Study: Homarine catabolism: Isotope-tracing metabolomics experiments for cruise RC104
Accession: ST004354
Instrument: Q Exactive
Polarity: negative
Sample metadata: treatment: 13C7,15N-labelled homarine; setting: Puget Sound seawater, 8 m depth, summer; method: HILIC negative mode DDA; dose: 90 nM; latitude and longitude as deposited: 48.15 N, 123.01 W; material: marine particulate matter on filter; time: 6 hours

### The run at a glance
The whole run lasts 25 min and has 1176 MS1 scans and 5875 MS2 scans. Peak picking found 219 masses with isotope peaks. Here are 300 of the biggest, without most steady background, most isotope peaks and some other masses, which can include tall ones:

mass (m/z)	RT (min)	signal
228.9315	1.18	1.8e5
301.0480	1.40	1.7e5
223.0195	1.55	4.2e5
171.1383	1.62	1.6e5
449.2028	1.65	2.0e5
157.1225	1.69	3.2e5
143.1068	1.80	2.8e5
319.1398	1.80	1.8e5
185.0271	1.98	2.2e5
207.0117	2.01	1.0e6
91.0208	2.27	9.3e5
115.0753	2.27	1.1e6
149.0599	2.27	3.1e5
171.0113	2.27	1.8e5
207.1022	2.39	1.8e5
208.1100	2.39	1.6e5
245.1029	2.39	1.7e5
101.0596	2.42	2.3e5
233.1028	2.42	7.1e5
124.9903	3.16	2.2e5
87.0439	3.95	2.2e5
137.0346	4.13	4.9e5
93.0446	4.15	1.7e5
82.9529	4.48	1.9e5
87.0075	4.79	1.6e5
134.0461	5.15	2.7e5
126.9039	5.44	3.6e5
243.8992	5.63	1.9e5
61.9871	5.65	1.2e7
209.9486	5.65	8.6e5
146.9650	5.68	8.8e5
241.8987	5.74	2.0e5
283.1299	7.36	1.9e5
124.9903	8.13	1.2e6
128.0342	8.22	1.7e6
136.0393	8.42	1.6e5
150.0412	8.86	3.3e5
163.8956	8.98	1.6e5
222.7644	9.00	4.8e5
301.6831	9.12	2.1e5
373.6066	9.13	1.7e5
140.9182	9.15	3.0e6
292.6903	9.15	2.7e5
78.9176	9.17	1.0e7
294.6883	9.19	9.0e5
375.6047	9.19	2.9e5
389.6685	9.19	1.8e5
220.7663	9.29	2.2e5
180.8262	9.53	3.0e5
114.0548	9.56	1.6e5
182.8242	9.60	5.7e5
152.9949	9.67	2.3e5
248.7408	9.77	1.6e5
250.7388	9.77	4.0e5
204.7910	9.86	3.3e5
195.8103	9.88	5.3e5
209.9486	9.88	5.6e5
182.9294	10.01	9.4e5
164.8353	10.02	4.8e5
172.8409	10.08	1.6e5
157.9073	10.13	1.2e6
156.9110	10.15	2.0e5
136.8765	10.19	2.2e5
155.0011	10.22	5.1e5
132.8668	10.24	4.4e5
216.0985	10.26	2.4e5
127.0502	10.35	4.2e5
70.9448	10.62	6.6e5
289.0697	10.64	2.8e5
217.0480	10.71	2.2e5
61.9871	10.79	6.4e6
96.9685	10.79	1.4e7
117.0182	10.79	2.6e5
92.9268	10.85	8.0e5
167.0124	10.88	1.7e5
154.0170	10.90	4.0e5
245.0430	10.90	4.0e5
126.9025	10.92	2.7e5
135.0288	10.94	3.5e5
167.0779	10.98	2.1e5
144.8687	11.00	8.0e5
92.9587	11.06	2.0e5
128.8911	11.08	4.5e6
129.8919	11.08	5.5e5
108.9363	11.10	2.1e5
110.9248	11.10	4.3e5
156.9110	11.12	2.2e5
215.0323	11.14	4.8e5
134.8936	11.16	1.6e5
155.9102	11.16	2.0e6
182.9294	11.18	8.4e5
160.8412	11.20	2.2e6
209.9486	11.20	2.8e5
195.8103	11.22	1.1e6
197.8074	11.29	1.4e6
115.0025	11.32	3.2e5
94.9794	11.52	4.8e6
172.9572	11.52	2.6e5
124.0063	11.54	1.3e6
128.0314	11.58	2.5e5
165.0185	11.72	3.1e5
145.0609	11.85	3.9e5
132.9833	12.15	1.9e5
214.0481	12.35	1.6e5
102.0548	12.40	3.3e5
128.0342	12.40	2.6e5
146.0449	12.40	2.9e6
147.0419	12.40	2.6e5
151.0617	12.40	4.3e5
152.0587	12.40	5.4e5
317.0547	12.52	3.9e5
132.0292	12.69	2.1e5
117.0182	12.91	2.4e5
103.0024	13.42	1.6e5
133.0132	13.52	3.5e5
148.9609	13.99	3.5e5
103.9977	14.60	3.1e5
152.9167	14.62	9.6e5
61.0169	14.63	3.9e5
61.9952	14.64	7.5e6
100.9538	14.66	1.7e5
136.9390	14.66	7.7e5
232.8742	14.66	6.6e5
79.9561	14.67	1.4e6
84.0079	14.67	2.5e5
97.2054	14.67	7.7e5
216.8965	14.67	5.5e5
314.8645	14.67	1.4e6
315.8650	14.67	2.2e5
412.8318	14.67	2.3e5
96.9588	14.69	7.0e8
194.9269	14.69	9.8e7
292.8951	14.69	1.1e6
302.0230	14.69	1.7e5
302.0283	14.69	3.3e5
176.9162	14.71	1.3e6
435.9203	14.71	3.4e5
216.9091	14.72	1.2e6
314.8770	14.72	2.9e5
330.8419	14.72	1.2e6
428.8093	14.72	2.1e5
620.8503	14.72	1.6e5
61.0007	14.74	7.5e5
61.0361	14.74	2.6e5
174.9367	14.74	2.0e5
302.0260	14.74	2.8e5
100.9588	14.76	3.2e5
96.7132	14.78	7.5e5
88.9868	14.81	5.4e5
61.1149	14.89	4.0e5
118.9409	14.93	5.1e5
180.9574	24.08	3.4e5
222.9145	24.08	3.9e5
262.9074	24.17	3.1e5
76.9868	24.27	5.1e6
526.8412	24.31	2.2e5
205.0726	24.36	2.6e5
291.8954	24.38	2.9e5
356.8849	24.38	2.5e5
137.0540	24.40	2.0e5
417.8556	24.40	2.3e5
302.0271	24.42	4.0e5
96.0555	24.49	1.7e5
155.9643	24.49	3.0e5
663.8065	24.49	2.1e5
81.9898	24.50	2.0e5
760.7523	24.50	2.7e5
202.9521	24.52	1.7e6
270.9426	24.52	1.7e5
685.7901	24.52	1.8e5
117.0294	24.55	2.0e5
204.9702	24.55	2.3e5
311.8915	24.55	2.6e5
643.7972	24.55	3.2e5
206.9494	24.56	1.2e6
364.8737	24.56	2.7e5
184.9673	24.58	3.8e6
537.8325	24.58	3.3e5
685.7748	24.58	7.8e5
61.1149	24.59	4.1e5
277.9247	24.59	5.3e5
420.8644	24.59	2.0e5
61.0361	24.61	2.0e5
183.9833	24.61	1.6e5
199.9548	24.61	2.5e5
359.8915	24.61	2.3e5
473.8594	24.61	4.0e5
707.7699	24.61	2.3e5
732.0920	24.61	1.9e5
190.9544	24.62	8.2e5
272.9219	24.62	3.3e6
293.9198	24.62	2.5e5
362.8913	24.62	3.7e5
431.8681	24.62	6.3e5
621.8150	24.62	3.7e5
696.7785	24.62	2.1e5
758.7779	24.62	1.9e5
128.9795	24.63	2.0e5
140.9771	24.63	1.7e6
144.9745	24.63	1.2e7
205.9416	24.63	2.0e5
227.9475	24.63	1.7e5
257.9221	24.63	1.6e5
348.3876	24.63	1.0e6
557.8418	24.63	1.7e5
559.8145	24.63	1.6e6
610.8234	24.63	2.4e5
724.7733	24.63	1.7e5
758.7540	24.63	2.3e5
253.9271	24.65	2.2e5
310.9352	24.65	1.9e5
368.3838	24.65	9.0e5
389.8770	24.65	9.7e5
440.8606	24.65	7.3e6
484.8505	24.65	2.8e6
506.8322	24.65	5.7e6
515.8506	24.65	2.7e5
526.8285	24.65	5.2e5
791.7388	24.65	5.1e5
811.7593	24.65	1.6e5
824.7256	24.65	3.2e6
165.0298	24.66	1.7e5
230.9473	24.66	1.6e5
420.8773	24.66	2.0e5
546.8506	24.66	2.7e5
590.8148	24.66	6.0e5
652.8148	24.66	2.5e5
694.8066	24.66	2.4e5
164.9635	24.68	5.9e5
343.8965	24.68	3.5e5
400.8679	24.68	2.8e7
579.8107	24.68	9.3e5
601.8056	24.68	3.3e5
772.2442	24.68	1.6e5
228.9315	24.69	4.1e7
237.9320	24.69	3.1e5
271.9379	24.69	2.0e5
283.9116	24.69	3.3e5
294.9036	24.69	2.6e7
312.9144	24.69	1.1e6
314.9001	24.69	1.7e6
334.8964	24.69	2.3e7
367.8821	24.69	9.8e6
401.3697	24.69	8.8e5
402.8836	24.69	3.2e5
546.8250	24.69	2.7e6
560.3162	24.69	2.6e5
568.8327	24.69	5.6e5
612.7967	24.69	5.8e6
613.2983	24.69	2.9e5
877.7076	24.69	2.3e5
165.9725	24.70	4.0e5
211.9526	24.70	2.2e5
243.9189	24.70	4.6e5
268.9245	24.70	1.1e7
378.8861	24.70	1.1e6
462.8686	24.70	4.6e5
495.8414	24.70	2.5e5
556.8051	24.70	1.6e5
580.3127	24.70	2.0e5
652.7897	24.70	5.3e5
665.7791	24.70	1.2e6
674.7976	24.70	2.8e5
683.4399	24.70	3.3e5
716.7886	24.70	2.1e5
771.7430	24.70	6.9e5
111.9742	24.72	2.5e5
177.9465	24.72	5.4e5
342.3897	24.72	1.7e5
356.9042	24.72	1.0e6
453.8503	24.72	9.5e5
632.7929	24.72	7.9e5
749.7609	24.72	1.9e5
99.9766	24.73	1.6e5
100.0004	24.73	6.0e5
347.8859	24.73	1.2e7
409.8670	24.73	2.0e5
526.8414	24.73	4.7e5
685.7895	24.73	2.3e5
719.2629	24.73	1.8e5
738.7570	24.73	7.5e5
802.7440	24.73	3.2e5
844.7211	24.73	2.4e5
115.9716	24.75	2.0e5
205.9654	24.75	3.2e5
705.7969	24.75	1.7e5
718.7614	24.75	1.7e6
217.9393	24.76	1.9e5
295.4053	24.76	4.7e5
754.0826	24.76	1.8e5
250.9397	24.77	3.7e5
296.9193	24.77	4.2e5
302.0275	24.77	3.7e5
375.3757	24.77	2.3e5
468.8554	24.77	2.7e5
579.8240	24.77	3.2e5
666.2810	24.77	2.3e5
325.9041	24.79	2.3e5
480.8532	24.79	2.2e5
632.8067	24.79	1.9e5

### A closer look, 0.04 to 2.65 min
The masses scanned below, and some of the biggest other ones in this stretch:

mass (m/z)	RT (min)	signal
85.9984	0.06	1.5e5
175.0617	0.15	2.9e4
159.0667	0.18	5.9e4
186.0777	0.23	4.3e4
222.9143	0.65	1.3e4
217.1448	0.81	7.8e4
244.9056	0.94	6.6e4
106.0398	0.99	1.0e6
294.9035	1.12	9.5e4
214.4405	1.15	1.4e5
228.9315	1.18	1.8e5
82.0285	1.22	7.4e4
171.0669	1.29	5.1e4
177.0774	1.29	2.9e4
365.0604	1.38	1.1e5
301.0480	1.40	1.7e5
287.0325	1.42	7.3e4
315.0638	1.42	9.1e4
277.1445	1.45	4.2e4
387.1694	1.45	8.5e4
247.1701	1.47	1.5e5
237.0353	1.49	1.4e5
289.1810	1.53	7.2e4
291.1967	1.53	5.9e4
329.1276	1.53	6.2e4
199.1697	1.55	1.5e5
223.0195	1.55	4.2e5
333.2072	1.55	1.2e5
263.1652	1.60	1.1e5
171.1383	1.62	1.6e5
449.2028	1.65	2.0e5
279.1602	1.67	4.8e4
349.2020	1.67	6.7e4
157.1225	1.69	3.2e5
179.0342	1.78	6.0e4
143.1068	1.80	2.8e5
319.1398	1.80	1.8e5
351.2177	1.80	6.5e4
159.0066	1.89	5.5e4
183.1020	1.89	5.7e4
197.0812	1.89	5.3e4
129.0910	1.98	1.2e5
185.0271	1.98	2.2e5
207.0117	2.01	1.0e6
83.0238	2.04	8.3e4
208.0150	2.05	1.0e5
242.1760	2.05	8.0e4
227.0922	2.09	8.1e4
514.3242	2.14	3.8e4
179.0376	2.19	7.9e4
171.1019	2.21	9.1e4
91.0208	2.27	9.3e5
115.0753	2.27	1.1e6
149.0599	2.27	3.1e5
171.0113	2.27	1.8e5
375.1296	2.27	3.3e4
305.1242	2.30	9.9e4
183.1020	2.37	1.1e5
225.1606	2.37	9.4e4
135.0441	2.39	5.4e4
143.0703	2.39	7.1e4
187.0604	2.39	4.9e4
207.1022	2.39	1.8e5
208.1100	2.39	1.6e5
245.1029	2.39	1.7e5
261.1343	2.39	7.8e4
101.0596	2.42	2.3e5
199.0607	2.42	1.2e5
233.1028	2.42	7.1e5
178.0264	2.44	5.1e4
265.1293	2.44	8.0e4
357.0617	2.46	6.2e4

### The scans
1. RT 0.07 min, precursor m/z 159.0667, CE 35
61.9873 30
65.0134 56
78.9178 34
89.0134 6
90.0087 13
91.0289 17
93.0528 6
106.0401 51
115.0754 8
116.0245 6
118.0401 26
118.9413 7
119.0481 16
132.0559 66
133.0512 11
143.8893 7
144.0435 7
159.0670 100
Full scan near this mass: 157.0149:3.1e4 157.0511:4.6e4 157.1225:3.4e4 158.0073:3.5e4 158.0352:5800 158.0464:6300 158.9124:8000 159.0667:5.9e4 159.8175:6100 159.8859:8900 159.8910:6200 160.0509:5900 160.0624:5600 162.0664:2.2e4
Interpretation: Composition C8H7N4-; not identified further.
Assigned peaks:
- 65.0134: C3HN2-
- 90.0087: C4N3-
- 91.0289: C5H3N2-
- 106.0401: C5H4N3-
- 118.0401: C6H4N3-
- 119.0481: C6H5N3-•
- 132.0559: C7H6N3-
- 133.0512: C6H5N4-
- 144.0435: C7H4N4-•
- 159.0670: precursor

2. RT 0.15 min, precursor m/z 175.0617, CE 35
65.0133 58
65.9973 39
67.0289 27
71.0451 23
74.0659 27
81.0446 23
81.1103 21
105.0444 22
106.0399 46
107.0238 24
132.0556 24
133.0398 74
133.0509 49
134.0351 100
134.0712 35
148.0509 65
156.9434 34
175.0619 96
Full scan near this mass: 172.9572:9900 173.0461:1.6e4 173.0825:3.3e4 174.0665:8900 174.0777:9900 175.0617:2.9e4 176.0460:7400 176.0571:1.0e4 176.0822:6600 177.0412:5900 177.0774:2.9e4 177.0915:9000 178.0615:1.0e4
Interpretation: Composition C8H7N4O-; not identified further.
Assigned peaks:
- 65.0133: C3HN2-
- 65.9973: C3NO-
- 67.0289: C3H3N2-
- 81.0446: C4H5N2-
- 105.0444: C6H5N2-
- 106.0399: C5H4N3-
- 107.0238: C5H3N2O-
- 132.0556: C7H6N3-
- 133.0398: C7H5N2O-
- 133.0509: C6H5N4-
- 134.0351: C6H4N3O-
- 148.0509: C7H6N3O-
- 175.0619: precursor

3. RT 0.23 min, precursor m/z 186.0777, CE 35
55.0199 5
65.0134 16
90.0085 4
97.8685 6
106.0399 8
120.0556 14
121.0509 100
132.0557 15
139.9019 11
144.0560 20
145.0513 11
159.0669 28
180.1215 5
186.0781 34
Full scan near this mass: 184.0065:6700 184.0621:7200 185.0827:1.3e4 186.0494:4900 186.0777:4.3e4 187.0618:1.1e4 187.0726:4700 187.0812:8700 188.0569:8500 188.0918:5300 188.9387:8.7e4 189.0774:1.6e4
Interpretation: Composition C9H8N5-; not identified further.
Assigned peaks:
- 65.0134: C3HN2-
- 90.0085: C4N3-
- 106.0399: C5H4N3-
- 120.0556: C6H6N3-
- 121.0509: C5H5N4-
- 132.0557: C7H6N3-
- 144.0560: C8H6N3-
- 145.0513: C7H5N4-
- 159.0669: C8H7N4-
- 186.0781: precursor

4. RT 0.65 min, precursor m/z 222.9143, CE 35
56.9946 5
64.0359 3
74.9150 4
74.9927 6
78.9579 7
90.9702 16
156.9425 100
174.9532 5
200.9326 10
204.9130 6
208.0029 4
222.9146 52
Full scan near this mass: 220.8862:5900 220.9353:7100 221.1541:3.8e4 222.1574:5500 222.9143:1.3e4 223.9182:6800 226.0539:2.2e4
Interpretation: Reads as inorganic or metal-containing ion.

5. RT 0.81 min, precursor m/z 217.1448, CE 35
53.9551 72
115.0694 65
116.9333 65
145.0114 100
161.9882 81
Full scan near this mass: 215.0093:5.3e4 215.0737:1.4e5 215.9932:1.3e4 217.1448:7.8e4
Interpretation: Tentative composition C11H21O4-.

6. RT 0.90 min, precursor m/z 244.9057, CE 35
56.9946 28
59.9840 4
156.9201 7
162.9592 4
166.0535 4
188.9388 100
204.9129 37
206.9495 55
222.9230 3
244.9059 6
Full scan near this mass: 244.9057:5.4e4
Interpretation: Reads as inorganic or metal-containing ion.

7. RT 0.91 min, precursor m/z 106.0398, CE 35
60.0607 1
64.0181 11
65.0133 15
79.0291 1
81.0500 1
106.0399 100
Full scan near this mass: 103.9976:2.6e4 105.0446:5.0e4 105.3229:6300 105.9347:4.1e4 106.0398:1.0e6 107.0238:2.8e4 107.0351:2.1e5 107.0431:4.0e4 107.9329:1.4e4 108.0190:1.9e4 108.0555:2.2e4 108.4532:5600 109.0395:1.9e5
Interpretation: Small ions: 79.0291 C4H3N2-, 64.0181 C4H2N-.

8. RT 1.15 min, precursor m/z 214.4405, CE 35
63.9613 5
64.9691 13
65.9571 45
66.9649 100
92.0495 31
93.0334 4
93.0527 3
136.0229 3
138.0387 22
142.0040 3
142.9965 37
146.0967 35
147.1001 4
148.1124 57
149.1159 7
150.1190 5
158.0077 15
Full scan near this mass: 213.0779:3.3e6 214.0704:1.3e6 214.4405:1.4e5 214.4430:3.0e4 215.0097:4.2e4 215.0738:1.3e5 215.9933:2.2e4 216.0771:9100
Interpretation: Not annotated. The spectrum may be mixed.

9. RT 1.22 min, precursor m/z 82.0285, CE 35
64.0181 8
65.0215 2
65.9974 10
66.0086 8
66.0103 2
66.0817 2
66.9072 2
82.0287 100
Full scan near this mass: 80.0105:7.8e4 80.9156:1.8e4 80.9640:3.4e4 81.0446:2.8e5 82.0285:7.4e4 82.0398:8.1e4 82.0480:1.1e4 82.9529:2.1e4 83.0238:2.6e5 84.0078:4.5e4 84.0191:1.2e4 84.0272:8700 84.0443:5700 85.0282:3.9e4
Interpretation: Precursor loses H2O to 64.0181. Small ions: 64.0181 C4H2N-. The spectrum may be mixed.

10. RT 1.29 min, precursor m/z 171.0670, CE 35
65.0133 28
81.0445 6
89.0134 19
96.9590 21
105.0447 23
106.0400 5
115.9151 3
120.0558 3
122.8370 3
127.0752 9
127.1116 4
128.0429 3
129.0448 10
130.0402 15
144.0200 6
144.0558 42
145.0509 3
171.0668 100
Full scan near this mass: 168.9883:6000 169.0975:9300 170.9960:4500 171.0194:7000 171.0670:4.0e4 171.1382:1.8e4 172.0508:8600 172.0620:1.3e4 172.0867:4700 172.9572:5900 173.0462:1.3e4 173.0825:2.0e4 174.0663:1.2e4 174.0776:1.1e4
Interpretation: Composition C9H7N4-; not identified further. May be an in-source fragment.
Assigned peaks:
- 65.0133: C3HN2-
- 105.0447: C6H5N2-
- 106.0400: C5H4N3-
- 129.0448: C8H5N2-
- 130.0402: C7H4N3-
- 144.0558: C8H6N3-
- 145.0509: C7H5N4-
- 171.0668: precursor

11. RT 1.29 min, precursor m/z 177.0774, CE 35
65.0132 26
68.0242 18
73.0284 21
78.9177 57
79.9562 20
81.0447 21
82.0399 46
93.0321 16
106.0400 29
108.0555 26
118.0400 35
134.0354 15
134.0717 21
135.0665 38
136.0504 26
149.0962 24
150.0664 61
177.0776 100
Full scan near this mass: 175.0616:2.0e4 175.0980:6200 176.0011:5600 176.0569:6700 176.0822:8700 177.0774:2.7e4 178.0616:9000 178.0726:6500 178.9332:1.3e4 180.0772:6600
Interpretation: Precursor loses C2H2O to 135.0665. Small ions: 135.0665 C6H7N4-, 118.0400 C6H4N3-, 108.0555 C5H6N3-, 106.0400 C5H4N3-, 82.0399 C3H4N3-, 81.0447 C4H5N2-, 73.0284 C3H5O2-, 68.0242 C2H2N3-.

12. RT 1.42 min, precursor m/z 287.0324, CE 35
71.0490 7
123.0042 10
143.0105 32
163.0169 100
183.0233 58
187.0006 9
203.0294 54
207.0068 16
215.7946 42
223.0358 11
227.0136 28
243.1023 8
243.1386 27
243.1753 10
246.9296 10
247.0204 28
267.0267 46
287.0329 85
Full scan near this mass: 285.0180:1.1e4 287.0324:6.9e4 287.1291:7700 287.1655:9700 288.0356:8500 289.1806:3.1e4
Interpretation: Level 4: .

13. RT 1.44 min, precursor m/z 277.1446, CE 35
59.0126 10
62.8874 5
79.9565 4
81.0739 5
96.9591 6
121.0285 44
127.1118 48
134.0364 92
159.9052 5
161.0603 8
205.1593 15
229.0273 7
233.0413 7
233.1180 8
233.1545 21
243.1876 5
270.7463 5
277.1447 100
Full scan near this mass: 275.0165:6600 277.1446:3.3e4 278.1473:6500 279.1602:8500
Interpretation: Tentative formulas, best first: C16H21O4-, score 0.95. The first would be C16H22O4 as [M-H]-. Under C16H21O4-: assigned product ions: 127.1118 C8H15O-, 121.0285 C7H5O2-, 59.0126 C2H3O2-. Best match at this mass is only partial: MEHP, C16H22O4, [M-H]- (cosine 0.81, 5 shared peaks).

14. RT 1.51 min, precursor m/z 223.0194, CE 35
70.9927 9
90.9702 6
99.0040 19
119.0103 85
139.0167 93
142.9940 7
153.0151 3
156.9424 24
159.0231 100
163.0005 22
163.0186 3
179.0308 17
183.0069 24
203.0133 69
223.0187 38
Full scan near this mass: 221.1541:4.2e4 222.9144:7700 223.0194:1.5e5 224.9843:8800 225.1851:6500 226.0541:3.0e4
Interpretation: Tentative composition C6H5F6O2-.
Assigned peaks:
- 70.9927: C3FO-
- 99.0040: C5HF2-
- 119.0103: C5H2F3-
- 139.0167: C5H3F4-
- 159.0231: C5H4F5-
- 223.0187: precursor

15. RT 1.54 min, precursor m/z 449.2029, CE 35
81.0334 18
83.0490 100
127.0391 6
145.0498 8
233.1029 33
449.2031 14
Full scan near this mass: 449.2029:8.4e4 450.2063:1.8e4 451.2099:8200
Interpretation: Likely formula C20H34O11 ([M-H]-, ion C20H33O11-). Class: Carboxylic acids and derivatives.
Possible structures for C20H34O11 [M-H]- (probability):
- O=C(O)CCCCC(=O)OCCOCCOC(=O)CCCCC(=O)OCCOCCO (in silico) 0.16
- O=C(O)CCCCC(=O)OCCOCCOCCOCCOC(=O)CCCCC(=O)O 0.03
- something else 0.81
Assigned peaks:
- 81.0334: C5H5O-
- 83.0490: C5H7O-
- 127.0391: C6H7O3-
- 145.0498: C6H9O4-
- 449.2031: precursor

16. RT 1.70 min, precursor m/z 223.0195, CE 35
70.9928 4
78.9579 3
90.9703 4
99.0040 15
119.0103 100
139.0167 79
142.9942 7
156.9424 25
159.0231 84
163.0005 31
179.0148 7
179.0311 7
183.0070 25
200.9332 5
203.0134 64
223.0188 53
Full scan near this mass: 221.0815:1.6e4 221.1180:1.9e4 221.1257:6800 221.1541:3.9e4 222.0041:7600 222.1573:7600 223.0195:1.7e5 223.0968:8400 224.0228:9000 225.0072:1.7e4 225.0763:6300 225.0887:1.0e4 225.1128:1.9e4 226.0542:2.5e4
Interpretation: Tentative composition C6H5F6O2-.
Assigned peaks:
- 99.0040: C5HF2-
- 119.0103: C5H2F3-
- 139.0167: C5H3F4-
- 159.0231: C5H4F5-
- 223.0188: precursor

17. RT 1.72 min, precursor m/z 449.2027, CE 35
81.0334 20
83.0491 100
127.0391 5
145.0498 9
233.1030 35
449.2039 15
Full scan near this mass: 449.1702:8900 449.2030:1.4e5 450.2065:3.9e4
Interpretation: Likely formula C20H34O11 ([M-H]-, ion C20H33O11-).
Possible structures for C20H34O11 [M-H]- (probability):
- O=C(O)CCCCC(=O)OCCOCCOC(=O)CCCCC(=O)OCCOCCO (in silico) 0.16
- O=C(O)CCCCC(=O)OCCOCCOCCOCCOC(=O)CCCCC(=O)O 0.03
- something else 0.81
Assigned peaks:
- 81.0334: C5H5O-
- 83.0491: C5H7O-
- 127.0391: C6H7O3-
- 145.0498: C6H9O4-

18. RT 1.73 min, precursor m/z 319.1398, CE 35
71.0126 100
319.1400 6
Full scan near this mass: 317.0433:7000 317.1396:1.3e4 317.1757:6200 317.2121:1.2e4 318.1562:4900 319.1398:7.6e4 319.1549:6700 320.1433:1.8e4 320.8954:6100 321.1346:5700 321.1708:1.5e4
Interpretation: Tentative composition C14H23O8-.
Possible structures for C14H24O8 [M-H]- (probability):
- C=CC(=O)OCCOCCOCCOCCOCCC(=O)O 0.14
- something else 0.86
Assigned peaks:
- 71.0126: C3H3O2-
- 319.1400: precursor

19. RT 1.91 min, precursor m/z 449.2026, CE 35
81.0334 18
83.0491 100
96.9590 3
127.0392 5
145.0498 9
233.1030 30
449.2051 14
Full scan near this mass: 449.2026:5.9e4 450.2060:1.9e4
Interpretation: Likely formula C20H34O11 ([M-H]-, ion C20H33O11-). Class: Carboxylic acids and derivatives.
Possible structures for C20H34O11 [M-H]- (probability):
- O=C(O)CCCCC(=O)OCCOCCOC(=O)CCCCC(=O)OCCOCCO (in silico) 0.16
- O=C(O)CCCCC(=O)OCCOCCOCCOCCOC(=O)CCCCC(=O)O 0.03
- something else 0.81
Assigned peaks:
- 81.0334: C5H5O-
- 83.0491: C5H7O-
- 127.0392: C6H7O3-
- 145.0498: C6H9O4-

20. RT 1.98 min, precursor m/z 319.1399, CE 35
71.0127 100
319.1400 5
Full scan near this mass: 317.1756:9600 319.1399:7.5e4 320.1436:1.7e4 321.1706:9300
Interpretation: Tentative composition C14H23O8-.
Possible structures for C14H24O8 [M-H]- (probability):
- C=CC(=O)OCCOCCOCCOCCOCCC(=O)O 0.14
- something else 0.86
Assigned peaks:
- 71.0127: C3H3O2-
- 319.1400: precursor

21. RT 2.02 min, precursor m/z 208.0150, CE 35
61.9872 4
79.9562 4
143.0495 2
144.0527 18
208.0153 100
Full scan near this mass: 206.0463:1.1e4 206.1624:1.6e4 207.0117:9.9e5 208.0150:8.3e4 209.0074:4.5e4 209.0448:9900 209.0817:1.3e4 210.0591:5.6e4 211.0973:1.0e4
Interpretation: Tentative composition C10H7O3S-. The selected precursor is its M+1 isotope peak.

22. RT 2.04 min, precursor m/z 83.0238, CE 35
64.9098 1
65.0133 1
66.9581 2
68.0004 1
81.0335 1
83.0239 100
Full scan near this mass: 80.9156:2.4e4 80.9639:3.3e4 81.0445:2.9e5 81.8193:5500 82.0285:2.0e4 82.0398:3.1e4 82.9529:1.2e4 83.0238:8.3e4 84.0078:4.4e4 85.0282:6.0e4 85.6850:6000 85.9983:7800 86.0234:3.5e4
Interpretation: Precursor loses H2O to 65.0133.

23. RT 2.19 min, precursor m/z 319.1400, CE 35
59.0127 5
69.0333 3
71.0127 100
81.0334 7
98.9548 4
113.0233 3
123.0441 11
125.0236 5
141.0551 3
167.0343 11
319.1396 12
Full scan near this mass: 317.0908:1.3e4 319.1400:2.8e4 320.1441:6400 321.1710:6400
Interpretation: The ion is best explained as C14H23O8-.
Assigned peaks:
- 59.0127: C2H3O2-
- 71.0127: C3H3O2-
- 81.0334: C5H5O-
- 123.0441: C7H7O2-
- 125.0236: C6H5O3-
- 319.1396: precursor

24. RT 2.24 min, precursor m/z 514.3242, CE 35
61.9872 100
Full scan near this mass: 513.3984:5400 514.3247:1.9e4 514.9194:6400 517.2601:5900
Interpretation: No confident match or formula.

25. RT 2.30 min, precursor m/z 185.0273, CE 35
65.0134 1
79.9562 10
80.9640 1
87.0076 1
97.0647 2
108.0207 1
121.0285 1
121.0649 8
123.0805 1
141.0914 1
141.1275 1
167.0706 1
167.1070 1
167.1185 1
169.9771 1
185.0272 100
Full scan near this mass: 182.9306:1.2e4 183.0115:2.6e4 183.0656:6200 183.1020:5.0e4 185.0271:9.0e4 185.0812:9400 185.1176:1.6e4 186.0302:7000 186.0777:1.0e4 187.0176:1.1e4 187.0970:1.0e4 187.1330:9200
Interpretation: Likely formula C8H10O3S ([M-H]-, ion C8H9O3S-). Class: Benzene and substituted derivatives.
Possible structures for C8H10O3S [M-H]- (probability):
- 2-ethylbenzenesulfonic acid, CCc1ccccc1S(=O)(=O)O 0.38
- 4-ethylphenylsulfonic acid, CCc1ccc(S(=O)(=O)O)cc1 0.13
- something else 0.49
Assigned peaks:
- 80.9640: HO3S-
- 87.0076: C3H3O3-
- 97.0647: C6H9O-
- 121.0285: C7H5O2-
- 121.0649: C8H9O-
- 185.0272: precursor

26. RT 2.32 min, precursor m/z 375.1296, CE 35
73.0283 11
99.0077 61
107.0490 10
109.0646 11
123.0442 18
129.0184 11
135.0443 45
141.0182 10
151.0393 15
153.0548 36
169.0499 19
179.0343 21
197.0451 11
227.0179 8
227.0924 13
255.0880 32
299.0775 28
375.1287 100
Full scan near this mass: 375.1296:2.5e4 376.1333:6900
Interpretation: Small ions: 153.0548 C8H9O3-, 141.0182 C6H5O4-, 129.0184 C5H5O4-, 123.0442 C7H7O2-, 109.0646 C7H9O-, 107.0490 C7H7O-, 99.0077 C4H3O3-, 73.0283 C3H5O2-.

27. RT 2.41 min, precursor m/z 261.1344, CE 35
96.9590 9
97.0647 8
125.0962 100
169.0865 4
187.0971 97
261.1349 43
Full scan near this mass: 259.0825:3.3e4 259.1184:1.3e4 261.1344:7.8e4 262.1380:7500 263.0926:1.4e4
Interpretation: Composition C12H21O6-; not identified further. Class: Hydroxy acids and derivatives.
Assigned peaks:
- 97.0647: C6H9O-
- 125.0962: C8H13O-

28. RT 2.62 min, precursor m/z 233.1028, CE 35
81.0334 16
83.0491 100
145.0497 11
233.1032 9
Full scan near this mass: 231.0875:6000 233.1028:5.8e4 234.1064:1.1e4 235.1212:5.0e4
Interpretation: Tentative composition C10H17O6-. Class: Hydroxy acids and derivatives.
Possible structures for C10H18O6 [M-H]- (probability):
- 6-[2-(2-hydroxyethoxy)ethoxy]-6-oxohexanoic acid, O=C(O)CCCCC(=O)OCCOCCO 0.16
- 6-(2,4-dihydroxybutoxy)-6-oxohexanoic acid, O=C(O)CCCCC(=O)OCC(O)CCO 0.03
- something else 0.81
Assigned peaks:
- 81.0334: C5H5O-
- 83.0491: C5H7O-
- 145.0497: C6H9O4-
- 233.1032: precursor

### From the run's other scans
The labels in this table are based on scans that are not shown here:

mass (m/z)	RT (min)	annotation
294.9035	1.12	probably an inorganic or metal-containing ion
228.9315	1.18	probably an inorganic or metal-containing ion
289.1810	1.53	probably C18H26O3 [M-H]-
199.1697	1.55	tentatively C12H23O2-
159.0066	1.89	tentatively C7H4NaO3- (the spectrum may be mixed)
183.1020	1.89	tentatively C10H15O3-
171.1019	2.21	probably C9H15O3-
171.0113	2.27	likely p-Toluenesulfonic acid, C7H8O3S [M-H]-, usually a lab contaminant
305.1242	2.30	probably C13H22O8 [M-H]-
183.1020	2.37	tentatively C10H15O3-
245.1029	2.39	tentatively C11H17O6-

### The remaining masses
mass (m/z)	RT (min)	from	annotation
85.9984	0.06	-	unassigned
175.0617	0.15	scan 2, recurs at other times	C8H7N4O- (perhaps background, or a peak's tail)
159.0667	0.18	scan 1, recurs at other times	C8H7N4- (perhaps background, or a peak's tail)
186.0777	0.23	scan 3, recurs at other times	C9H8N5- (perhaps background, or a peak's tail)
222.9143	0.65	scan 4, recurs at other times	probably an inorganic or metal-containing ion (perhaps background, or a peak's tail)
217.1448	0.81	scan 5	tentatively C11H21O4-
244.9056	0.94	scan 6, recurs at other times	probably an inorganic or metal-containing ion (perhaps background, or a peak's tail)
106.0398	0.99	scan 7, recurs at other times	unassigned (perhaps background, or a peak's tail)
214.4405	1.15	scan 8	unassigned
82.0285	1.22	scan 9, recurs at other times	unassigned (perhaps background, or a peak's tail)
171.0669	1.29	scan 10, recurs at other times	probably C9H7N4- (perhaps background, or a peak's tail)
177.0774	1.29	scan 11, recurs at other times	unassigned (perhaps background, or a peak's tail)
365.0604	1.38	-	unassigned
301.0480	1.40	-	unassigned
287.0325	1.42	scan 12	unassigned
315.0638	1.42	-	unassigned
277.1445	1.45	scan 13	unassigned
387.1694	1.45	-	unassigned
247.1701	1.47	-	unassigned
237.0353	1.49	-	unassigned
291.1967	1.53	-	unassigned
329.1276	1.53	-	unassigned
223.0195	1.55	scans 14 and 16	tentatively C6H5F6O2-
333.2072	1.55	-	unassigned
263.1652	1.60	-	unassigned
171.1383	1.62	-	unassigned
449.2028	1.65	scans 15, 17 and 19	probably C20H34O11 [M-H]-
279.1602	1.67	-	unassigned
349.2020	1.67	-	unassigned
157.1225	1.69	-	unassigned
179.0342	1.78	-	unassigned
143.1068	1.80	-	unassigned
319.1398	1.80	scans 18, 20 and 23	tentatively C14H23O8-
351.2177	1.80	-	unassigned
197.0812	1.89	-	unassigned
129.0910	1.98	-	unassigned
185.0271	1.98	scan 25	probably C8H10O3S [M-H]-
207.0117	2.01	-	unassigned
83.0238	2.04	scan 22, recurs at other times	unassigned (perhaps background, or a peak's tail)
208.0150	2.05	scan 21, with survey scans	probably an isotope peak of 207.0117
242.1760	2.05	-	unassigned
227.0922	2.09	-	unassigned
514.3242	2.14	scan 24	unassigned
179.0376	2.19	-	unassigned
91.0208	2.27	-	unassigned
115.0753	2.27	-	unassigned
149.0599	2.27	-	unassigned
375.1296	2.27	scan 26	unassigned
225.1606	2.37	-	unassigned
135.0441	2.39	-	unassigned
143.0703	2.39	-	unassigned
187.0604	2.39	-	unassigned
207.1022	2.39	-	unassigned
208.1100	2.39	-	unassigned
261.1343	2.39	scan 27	C12H21O6-
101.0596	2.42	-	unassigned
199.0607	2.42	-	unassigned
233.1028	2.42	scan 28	tentatively C10H17O6-
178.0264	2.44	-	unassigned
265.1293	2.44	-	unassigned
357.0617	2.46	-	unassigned